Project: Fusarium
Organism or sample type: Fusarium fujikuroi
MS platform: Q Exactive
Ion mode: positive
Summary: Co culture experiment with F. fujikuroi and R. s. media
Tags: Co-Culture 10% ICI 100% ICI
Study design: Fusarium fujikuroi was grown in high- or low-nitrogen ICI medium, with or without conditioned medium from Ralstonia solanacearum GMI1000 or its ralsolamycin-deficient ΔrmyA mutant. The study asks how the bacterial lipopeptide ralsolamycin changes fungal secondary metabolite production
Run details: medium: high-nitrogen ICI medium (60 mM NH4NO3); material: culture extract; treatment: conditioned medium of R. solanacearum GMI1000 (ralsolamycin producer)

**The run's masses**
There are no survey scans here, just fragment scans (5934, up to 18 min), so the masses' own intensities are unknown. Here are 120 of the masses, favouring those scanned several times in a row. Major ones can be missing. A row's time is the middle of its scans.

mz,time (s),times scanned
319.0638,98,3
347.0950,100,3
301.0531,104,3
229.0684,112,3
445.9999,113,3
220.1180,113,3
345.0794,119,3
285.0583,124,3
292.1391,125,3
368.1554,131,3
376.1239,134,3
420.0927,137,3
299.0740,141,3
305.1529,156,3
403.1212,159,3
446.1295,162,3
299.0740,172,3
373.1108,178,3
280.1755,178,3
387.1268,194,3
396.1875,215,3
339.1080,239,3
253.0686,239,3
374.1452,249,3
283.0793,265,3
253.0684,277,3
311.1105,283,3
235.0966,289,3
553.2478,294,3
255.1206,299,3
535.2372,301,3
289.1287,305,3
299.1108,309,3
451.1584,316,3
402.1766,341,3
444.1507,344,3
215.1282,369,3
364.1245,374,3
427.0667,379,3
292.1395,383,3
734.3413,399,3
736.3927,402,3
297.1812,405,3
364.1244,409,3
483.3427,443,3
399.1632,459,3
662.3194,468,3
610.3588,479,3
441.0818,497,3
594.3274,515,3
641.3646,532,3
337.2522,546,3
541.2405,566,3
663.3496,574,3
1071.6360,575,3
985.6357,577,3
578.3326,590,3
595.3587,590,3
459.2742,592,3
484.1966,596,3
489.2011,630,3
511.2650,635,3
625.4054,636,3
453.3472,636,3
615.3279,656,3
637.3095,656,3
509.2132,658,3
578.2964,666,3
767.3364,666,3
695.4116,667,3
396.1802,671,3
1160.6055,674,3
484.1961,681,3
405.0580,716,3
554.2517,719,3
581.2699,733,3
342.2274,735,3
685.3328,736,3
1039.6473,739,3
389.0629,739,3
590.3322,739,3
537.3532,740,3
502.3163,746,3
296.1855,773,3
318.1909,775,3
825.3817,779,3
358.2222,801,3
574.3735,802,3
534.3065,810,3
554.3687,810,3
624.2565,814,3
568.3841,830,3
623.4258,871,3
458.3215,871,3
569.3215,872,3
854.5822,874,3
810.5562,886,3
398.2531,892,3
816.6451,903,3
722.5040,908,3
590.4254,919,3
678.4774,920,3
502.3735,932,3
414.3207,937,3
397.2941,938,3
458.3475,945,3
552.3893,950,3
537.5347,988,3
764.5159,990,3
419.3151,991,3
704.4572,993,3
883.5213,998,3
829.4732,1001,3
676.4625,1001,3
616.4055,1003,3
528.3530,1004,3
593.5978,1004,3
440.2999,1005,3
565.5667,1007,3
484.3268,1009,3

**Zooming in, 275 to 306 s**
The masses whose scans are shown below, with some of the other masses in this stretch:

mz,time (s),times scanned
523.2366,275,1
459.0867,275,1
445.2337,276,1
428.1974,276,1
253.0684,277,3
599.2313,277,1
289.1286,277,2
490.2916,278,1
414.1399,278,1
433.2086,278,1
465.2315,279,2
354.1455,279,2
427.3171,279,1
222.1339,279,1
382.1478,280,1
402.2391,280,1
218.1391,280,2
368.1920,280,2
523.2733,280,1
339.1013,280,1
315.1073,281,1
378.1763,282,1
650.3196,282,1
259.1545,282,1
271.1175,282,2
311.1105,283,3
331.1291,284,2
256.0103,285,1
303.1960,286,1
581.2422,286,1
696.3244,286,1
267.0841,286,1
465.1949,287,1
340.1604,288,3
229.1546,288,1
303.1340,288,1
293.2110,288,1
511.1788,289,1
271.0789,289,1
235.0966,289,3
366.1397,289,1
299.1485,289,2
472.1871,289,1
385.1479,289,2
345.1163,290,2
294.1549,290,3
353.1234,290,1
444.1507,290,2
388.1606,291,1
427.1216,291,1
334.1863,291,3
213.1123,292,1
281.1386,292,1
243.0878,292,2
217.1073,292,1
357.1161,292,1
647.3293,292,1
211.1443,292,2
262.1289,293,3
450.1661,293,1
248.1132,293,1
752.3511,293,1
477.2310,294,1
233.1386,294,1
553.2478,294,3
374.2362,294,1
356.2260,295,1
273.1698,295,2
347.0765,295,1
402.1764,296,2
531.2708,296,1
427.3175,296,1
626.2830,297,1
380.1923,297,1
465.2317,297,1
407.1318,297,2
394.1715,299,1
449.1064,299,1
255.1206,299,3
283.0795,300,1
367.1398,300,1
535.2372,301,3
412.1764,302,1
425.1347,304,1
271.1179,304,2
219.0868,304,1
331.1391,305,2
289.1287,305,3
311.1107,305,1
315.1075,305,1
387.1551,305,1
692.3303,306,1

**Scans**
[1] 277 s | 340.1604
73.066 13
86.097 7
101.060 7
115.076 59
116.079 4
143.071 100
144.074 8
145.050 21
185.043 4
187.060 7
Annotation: Candidate ion formulas, none certain: C13H26NO9+ 0.53. Assuming C13H26NO9+: assigned product ions: 187.060 C8H11O5+, 145.050 C6H9O4+, 115.076 C6H11O2+, 101.060 C5H9O2+, 73.066 C4H9O+.

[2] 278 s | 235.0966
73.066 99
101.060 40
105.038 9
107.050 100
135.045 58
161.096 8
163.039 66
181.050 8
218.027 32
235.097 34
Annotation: The ion is C13H15O4+. Estimated probability 0.98.
Fragment ions:
m/z 73.066 C4H9O+
m/z 101.060 C5H9O2+
m/z 107.050 C7H7O+
m/z 135.045 C8H7O2+
m/z 161.096 C11H13O+ (loss of C2H2O3)
m/z 163.039 C9H7O3+ (loss of C4H8O)
m/z 181.050 C9H9O4+ (loss of C4H6)
m/z 235.097 C13H15O4+ precursor

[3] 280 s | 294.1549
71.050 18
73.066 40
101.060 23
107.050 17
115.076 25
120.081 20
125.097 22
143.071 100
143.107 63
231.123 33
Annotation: Tentative composition C12H24NO7+. Estimated probability 0.53.
Fragment ions:
m/z 71.050 C4H7O+
m/z 73.066 C4H9O+
m/z 101.060 C5H9O2+
m/z 107.050 C7H7O+
m/z 115.076 C6H11O2+
m/z 120.081 C8H10N+
m/z 125.097 C8H13O+
m/z 143.107 C8H15O2+
m/z 231.123 C11H19O5+ (loss of CH5NO2)

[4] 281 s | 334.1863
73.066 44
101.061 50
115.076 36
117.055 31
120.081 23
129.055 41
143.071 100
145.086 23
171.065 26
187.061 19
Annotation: Tentative composition C15H28NO7+. Estimated probability 0.64.
Fragment ions:
m/z 73.066 C4H9O+
m/z 101.061 C5H9O2+
m/z 115.076 C6H11O2+
m/z 117.055 C5H9O3+
m/z 129.055 C6H9O3+
m/z 145.086 C7H13O3+
m/z 171.065 C8H11O4+
m/z 187.061 C8H11O5+

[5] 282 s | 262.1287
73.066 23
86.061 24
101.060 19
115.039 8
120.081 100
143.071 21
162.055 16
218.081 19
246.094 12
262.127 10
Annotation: Tentative composition C11H20NO6+. A better scan would help confirm this. Estimated probability 0.70.
Fragment ions:
m/z 73.066 C4H9O+
m/z 101.060 C5H9O2+
m/z 115.039 C5H7O3+
m/z 162.055 C9H8NO2+
m/z 262.127 C11H20NO6+ precursor

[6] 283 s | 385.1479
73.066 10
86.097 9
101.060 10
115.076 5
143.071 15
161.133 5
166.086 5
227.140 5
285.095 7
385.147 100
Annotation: Fragments with one fitting formula: 161.133 C12H17+, 115.076 C6H11O2+, 101.060 C5H9O2+, 86.097 C5H12N+. Possible markers: 86.097 (leucine or isoleucine immonium).

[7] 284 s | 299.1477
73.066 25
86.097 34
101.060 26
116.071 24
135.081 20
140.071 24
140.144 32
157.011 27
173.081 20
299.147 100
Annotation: Fragments with one fitting formula: 140.144 C9H18N+, 140.071 C7H10NO2+, 135.081 C9H11O+, 116.071 C5H10NO2+, 101.060 C5H9O2+, 86.097 C5H12N+. Possible markers: 86.097 (leucine or isoleucine immonium).

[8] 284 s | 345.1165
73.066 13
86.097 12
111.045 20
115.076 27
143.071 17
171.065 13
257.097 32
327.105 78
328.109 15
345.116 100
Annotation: Fragments with one fitting formula: 115.076 C6H11O2+, 111.045 C6H7O2+, 86.097 C5H12N+. Possible markers: 86.097 (leucine or isoleucine immonium).

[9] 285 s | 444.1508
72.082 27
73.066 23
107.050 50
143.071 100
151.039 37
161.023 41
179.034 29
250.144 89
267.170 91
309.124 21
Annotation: Fragments with one fitting formula: 107.050 C7H7O+.

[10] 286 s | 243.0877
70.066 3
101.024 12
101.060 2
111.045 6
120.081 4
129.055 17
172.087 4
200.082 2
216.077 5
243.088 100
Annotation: Precursor loses HCN to 216.077, HNCO to 200.082. Fragments with one fitting formula: 172.087 C10H10N3+, 129.055 C6H9O3+, 120.081 C8H10N+, 111.045 C6H7O2+, 101.060 C5H9O2+, 101.024 C4H5O3+. Possible markers: 120.081 (phenylalanine immonium).

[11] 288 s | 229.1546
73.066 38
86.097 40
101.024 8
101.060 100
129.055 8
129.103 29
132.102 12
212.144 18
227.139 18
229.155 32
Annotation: The ion is C11H21N2O3+. Another ion of the same compound would help confirm this. Estimated probability 0.94.
Fragment ions:
m/z 73.066 C4H9O+
m/z 86.097 C5H12N+
m/z 101.024 C4H5O3+
m/z 101.060 C5H9O2+
m/z 129.055 C6H9O3+
m/z 129.103 C6H13N2O+
m/z 132.102 C6H14NO2+ (loss of C5H7NO)
m/z 229.155 C11H21N2O3+ precursor

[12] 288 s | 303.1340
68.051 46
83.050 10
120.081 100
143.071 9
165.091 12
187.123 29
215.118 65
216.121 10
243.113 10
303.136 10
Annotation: Ion C16H19N2O4+, likely [M+H]+ of C16H18N2O4; structure open. Estimated probability 0.97. Likely class: Carboxylic acids and derivatives.
Fragment ions:
m/z 68.051 C4H6N+
m/z 83.050 C5H7O+
m/z 120.081 C8H10N+
m/z 165.091 C10H13O2+
m/z 187.123 C12H15N2+
m/z 215.118 C13H15N2O+ (loss of C3H4O3)
m/z 243.113 C14H15N2O2+ (loss of C2H4O2)
m/z 303.136 C16H19N2O4+ precursor

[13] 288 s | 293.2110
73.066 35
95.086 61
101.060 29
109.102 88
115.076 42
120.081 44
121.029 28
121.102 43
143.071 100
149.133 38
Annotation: Candidate ion formulas, none certain: C18H29O3+ 0.60. Assuming C18H29O3+: peaks explained: 149.133 C11H17+, 121.102 C9H13+, 121.029 C7H5O2+, 115.076 C6H11O2+, 109.102 C8H13+, 101.060 C5H9O2+, 95.086 C7H11+, 73.066 C4H9O+.

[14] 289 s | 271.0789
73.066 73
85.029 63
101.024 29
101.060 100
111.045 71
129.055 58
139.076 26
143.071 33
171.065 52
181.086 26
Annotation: Fragments with one fitting formula: 129.055 C6H9O3+, 111.045 C6H7O2+, 101.060 C5H9O2+, 101.024 C4H5O3+, 85.029 C4H5O2+.

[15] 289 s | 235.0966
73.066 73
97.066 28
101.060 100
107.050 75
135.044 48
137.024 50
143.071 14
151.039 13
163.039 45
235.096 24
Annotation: The ion is C13H15O4+. Estimated probability 0.98.
Fragment ions:
m/z 73.066 C4H9O+
m/z 97.066 C6H9O+
m/z 101.060 C5H9O2+
m/z 107.050 C7H7O+
m/z 135.044 C8H7O2+
m/z 137.024 C7H5O3+ (loss of C6H10O)
m/z 151.039 C8H7O3+ (loss of C5H8O)
m/z 163.039 C9H7O3+ (loss of C4H8O)
m/z 235.096 C13H15O4+ precursor

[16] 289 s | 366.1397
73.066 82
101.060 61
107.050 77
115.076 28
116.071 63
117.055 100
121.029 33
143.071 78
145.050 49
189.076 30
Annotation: Fragments with one fitting formula: 117.055 C5H9O3+, 116.071 C5H10NO2+, 115.076 C6H11O2+, 107.050 C7H7O+, 101.060 C5H9O2+.

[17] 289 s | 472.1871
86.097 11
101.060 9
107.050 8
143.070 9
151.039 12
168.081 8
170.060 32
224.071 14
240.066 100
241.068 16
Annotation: Fragments with one fitting formula: 107.050 C7H7O+, 101.060 C5H9O2+, 86.097 C5H12N+.

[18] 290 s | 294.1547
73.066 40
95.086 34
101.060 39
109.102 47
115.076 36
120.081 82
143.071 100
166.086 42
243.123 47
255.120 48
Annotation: Tentative composition C12H24NO7+. Estimated probability 0.58.
Fragment ions:
m/z 73.066 C4H9O+
m/z 95.086 C7H11+
m/z 101.060 C5H9O2+
m/z 109.102 C8H13+
m/z 115.076 C6H11O2+
m/z 120.081 C8H10N+
m/z 166.086 C9H12NO2+

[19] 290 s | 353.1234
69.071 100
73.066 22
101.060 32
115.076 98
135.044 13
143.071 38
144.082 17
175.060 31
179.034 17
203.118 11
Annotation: Tentative composition C17H21O8+. Estimated probability 0.56.
Fragment ions:
m/z 69.071 C5H9+
m/z 73.066 C4H9O+
m/z 101.060 C5H9O2+
m/z 115.076 C6H11O2+
m/z 135.044 C8H7O2+
m/z 175.060 C7H11O5+
m/z 179.034 C9H7O4+

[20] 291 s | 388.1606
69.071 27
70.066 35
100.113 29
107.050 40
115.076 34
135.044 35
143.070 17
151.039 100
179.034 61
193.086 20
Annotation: Tentative composition C17H26NO9+. This spectrum alone may not be enough to confirm it. Estimated probability 0.60.
Fragment ions:
m/z 69.071 C5H9+
m/z 107.050 C7H7O+
m/z 115.076 C6H11O2+
m/z 135.044 C8H7O2+
m/z 151.039 C8H7O3+
m/z 179.034 C9H7O4+
m/z 193.086 C11H13O3+

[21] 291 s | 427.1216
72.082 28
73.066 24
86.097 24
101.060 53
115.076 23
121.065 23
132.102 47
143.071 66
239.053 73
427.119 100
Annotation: Fragments with one fitting formula: 132.102 C6H14NO2+, 121.065 C8H9O+, 115.076 C6H11O2+, 101.060 C5H9O2+, 86.097 C5H12N+, 73.066 C4H9O+. Possible markers: 86.097 (leucine or isoleucine immonium).

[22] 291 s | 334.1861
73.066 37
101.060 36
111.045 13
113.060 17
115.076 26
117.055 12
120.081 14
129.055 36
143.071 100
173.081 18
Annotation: Tentative composition C15H28NO7+. Estimated probability 0.64.
Fragment ions:
m/z 73.066 C4H9O+
m/z 101.060 C5H9O2+
m/z 111.045 C6H7O2+
m/z 113.060 C6H9O2+
m/z 115.076 C6H11O2+
m/z 117.055 C5H9O3+
m/z 129.055 C6H9O3+
m/z 173.081 C8H13O4+

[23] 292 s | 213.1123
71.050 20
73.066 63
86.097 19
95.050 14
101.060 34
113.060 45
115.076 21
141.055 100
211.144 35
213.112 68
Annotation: Fragments with one fitting formula: 141.055 C7H9O3+, 115.076 C6H11O2+, 113.060 C6H9O2+, 101.060 C5H9O2+, 95.050 C6H7O+.

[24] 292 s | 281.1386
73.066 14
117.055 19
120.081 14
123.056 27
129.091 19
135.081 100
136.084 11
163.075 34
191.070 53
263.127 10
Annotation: Precursor loses C6H10O4 to 135.081. Candidate ion formulas, none certain: C15H21O5+ 0.77. The first would be C15H20O5 as [M+H]+. Assuming C15H21O5+: fragments: 191.070 C11H11O3+, 163.075 C10H11O2+, 135.081 C9H11O+, 129.091 C7H13O2+, 117.055 C5H9O3+, 73.066 C4H9O+.

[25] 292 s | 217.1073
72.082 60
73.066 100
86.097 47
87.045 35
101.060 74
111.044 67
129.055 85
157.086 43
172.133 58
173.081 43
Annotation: Precursor loses C2H4O2 to 157.086. Fragments with one fitting formula: 129.055 C6H9O3+, 111.044 C6H7O2+, 101.060 C5H9O2+, 87.045 C4H7O2+, 86.097 C5H12N+. Possible markers: 86.097 (leucine or isoleucine immonium).

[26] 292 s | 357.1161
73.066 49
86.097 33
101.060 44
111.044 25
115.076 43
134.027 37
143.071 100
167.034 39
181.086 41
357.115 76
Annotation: Precursor loses C6H8O6 to 181.086. Fragments with one fitting formula: 115.076 C6H11O2+, 111.044 C6H7O2+, 101.060 C5H9O2+, 86.097 C5H12N+. Possible markers: 86.097 (leucine or isoleucine immonium).

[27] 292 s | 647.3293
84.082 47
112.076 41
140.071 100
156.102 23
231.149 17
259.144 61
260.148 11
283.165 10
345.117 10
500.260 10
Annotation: Fragments with one fitting formula: 156.102 C8H14NO2+, 140.071 C7H10NO2+, 112.076 C6H10NO+, 84.082 C5H10N+. Possible markers: 84.082 (lysine or pipecolate immonium). Candidate ion formulas, none certain: C35H48N2NaO8+ 0.08.

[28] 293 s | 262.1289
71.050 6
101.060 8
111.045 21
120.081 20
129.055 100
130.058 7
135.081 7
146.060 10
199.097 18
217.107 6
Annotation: Tentative composition C11H20NO6+. A better scan would help confirm this. Estimated probability 0.62.
Fragment ions:
m/z 71.050 C4H7O+
m/z 101.060 C5H9O2+
m/z 111.045 C6H7O2+
m/z 129.055 C6H9O3+
m/z 135.081 C9H11O+
m/z 199.097 C10H15O4+ (loss of CH5NO2)
m/z 217.107 C10H17O5+ (loss of CH3NO)

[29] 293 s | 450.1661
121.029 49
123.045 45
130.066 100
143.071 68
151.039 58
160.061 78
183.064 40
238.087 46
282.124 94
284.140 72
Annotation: Candidate ion formulas, none certain: C24H24N3O6+ 0.86. The first would be C24H23N3O6 as [M+H]+. Assuming C24H24N3O6+: assigned product ions: 284.140 C16H18N3O2+, 282.124 C16H16N3O2+, 238.087 C15H12NO2+, 160.061 C6H10NO4+, 151.039 C8H7O3+, 130.066 C9H8N+, 123.045 C7H7O2+, 121.029 C7H5O2+.

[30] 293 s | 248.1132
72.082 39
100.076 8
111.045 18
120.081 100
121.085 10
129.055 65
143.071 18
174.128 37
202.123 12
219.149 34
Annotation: Precursor loses C6H8O6 to 72.082. Fragments with one fitting formula: 129.055 C6H9O3+, 111.045 C6H7O2+, 100.076 C5H10NO+.

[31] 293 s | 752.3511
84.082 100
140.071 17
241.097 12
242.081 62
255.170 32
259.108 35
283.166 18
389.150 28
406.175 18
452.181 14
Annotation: Fragments with one fitting formula: 140.071 C7H10NO2+, 84.082 C5H10N+. Possible markers: 84.082 (lysine or pipecolate immonium).

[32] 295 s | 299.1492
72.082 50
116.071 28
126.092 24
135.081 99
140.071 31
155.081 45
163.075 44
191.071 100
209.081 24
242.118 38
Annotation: Fragments with one fitting formula: 140.071 C7H10NO2+, 135.081 C9H11O+, 126.092 C7H12NO+, 116.071 C5H10NO2+.

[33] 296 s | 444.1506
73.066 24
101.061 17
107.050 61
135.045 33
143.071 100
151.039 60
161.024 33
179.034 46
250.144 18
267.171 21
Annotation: Fragments with one fitting formula: 107.050 C7H7O+, 101.061 C5H9O2+. Candidate ion formulas, none certain: C19H26NO11+ 0.49.

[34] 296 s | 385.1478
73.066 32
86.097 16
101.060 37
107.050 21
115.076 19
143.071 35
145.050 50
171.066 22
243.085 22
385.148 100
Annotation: Fragments with one fitting formula: 115.076 C6H11O2+, 107.050 C7H7O+, 101.060 C5H9O2+, 86.097 C5H12N+. Possible markers: 86.097 (leucine or isoleucine immonium).

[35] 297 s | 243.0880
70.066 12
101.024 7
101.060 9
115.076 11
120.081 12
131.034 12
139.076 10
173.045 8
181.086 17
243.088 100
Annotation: Fragments with one fitting formula: 120.081 C8H10N+, 115.076 C6H11O2+, 101.060 C5H9O2+, 101.024 C4H5O3+. Possible markers: 120.081 (phenylalanine immonium).

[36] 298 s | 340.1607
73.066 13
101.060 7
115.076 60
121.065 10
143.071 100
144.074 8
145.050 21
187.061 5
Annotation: Fragments with one fitting formula: 121.065 C8H9O+, 115.076 C6H11O2+, 101.060 C5H9O2+. Candidate ion formulas, none certain: C13H26NO9+ 0.39.

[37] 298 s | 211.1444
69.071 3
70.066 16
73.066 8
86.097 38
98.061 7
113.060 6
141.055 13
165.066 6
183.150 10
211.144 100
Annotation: Ion C11H19N2O2+, likely [M+H]+ of C11H18N2O2; structure open. Estimated probability 1.00. Likely class: Carboxylic acids and derivatives.
Chance of each structure for C11H18N2O2 [M+H]+:
Cyclo(proline-leucine), CC(C)CC1NC(=O)C2CCCN2C1=O 0.44
something else 0.56
Fragment ions:
m/z 69.071 C5H9+
m/z 70.066 C4H8N+
m/z 73.066 C4H9O+
m/z 86.097 C5H12N+
m/z 98.061 C5H8NO+
m/z 113.060 C6H9O2+ (loss of C5H10N2)
m/z 183.150 C10H19N2O+ (loss of CO)
m/z 211.144 C11H19N2O2+ precursor

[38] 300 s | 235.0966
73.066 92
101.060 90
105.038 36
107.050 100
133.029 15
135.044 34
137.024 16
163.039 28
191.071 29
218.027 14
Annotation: Tentative composition C13H15O4+. Estimated probability 0.79.
Fragment ions:
m/z 73.066 C4H9O+
m/z 101.060 C5H9O2+
m/z 107.050 C7H7O+
m/z 133.029 C8H5O2+
m/z 135.044 C8H7O2+
m/z 137.024 C7H5O3+ (loss of C6H10O)
m/z 163.039 C9H7O3+ (loss of C4H8O)
m/z 191.071 C11H11O3+ (loss of C2H4O)

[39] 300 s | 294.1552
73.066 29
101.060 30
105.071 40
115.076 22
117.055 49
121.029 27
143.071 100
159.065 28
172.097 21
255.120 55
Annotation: Tentative composition C12H24NO7+. A better scan would help confirm this. Estimated probability 0.79.
Fragment ions:
m/z 73.066 C4H9O+
m/z 101.060 C5H9O2+
m/z 105.071 C8H9+
m/z 115.076 C6H11O2+
m/z 117.055 C5H9O3+
m/z 121.029 C7H5O2+
m/z 159.065 C7H11O4+
m/z 172.097 C8H14NO3+

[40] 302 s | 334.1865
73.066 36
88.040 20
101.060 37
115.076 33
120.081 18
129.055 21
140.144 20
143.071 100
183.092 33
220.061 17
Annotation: Tentative composition C15H28NO7+. Estimated probability 0.64.
Fragment ions:
m/z 73.066 C4H9O+
m/z 101.060 C5H9O2+
m/z 115.076 C6H11O2+
m/z 129.055 C6H9O3+

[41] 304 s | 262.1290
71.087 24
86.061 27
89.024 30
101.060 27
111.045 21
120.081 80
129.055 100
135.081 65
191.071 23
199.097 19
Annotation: Fragments with one fitting formula: 129.055 C6H9O3+, 111.045 C6H7O2+, 101.060 C5H9O2+, 89.024 C3H5O3+, 86.061 C4H8NO+. Candidate ion formulas, none certain: C11H20NO6+ 0.40.

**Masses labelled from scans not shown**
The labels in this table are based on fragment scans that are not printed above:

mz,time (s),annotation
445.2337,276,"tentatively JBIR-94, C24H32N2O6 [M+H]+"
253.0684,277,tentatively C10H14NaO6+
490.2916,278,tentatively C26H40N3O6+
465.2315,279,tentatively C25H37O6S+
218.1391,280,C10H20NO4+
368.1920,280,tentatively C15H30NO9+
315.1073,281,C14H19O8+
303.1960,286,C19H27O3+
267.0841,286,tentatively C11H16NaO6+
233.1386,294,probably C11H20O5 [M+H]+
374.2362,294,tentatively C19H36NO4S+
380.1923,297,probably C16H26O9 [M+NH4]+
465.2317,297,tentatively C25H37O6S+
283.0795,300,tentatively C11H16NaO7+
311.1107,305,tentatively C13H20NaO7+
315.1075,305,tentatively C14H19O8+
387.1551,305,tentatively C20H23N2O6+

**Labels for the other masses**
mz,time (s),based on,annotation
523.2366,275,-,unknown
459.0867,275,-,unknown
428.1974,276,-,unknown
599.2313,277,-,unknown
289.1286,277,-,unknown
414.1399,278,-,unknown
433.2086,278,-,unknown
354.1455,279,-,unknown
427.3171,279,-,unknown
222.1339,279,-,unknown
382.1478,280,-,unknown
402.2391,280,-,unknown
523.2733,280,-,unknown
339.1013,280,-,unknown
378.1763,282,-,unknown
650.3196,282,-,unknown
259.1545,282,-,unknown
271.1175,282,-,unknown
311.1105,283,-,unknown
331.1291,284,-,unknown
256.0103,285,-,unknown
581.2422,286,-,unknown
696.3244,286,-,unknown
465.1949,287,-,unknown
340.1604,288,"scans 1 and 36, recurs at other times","unknown (perhaps background, or a peak's tail)"
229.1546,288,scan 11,probably C11H21N2O3+
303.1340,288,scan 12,probably C16H18N2O4 [M+H]+
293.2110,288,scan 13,unknown
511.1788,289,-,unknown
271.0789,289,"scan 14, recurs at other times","unknown (perhaps background, or a peak's tail)"
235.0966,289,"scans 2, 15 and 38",C13H15O4+
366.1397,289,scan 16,unknown
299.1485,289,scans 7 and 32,unknown
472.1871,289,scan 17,unknown
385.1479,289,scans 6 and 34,unknown
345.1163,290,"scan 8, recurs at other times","unknown (perhaps background, or a peak's tail)"
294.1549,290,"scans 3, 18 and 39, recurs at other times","tentatively C12H24NO7+ (perhaps background, or a peak's tail)"
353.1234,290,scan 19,tentatively C17H21O8+
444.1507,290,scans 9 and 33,unknown
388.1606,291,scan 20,tentatively C17H26NO9+
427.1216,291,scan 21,unknown
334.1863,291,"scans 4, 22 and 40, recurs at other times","tentatively C15H28NO7+ (perhaps background, or a peak's tail)"
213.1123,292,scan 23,unknown
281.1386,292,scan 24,unknown
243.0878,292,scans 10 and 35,unknown
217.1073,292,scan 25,unknown
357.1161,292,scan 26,unknown
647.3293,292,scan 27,unknown
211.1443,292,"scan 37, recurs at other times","probably C11H18N2O2 [M+H]+ (perhaps background, or a peak's tail)"
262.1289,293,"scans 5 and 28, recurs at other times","tentatively C11H20NO6+ (perhaps background, or a peak's tail)"
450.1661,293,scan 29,unknown
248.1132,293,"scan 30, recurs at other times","unknown (perhaps background, or a peak's tail)"
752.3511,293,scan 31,unknown
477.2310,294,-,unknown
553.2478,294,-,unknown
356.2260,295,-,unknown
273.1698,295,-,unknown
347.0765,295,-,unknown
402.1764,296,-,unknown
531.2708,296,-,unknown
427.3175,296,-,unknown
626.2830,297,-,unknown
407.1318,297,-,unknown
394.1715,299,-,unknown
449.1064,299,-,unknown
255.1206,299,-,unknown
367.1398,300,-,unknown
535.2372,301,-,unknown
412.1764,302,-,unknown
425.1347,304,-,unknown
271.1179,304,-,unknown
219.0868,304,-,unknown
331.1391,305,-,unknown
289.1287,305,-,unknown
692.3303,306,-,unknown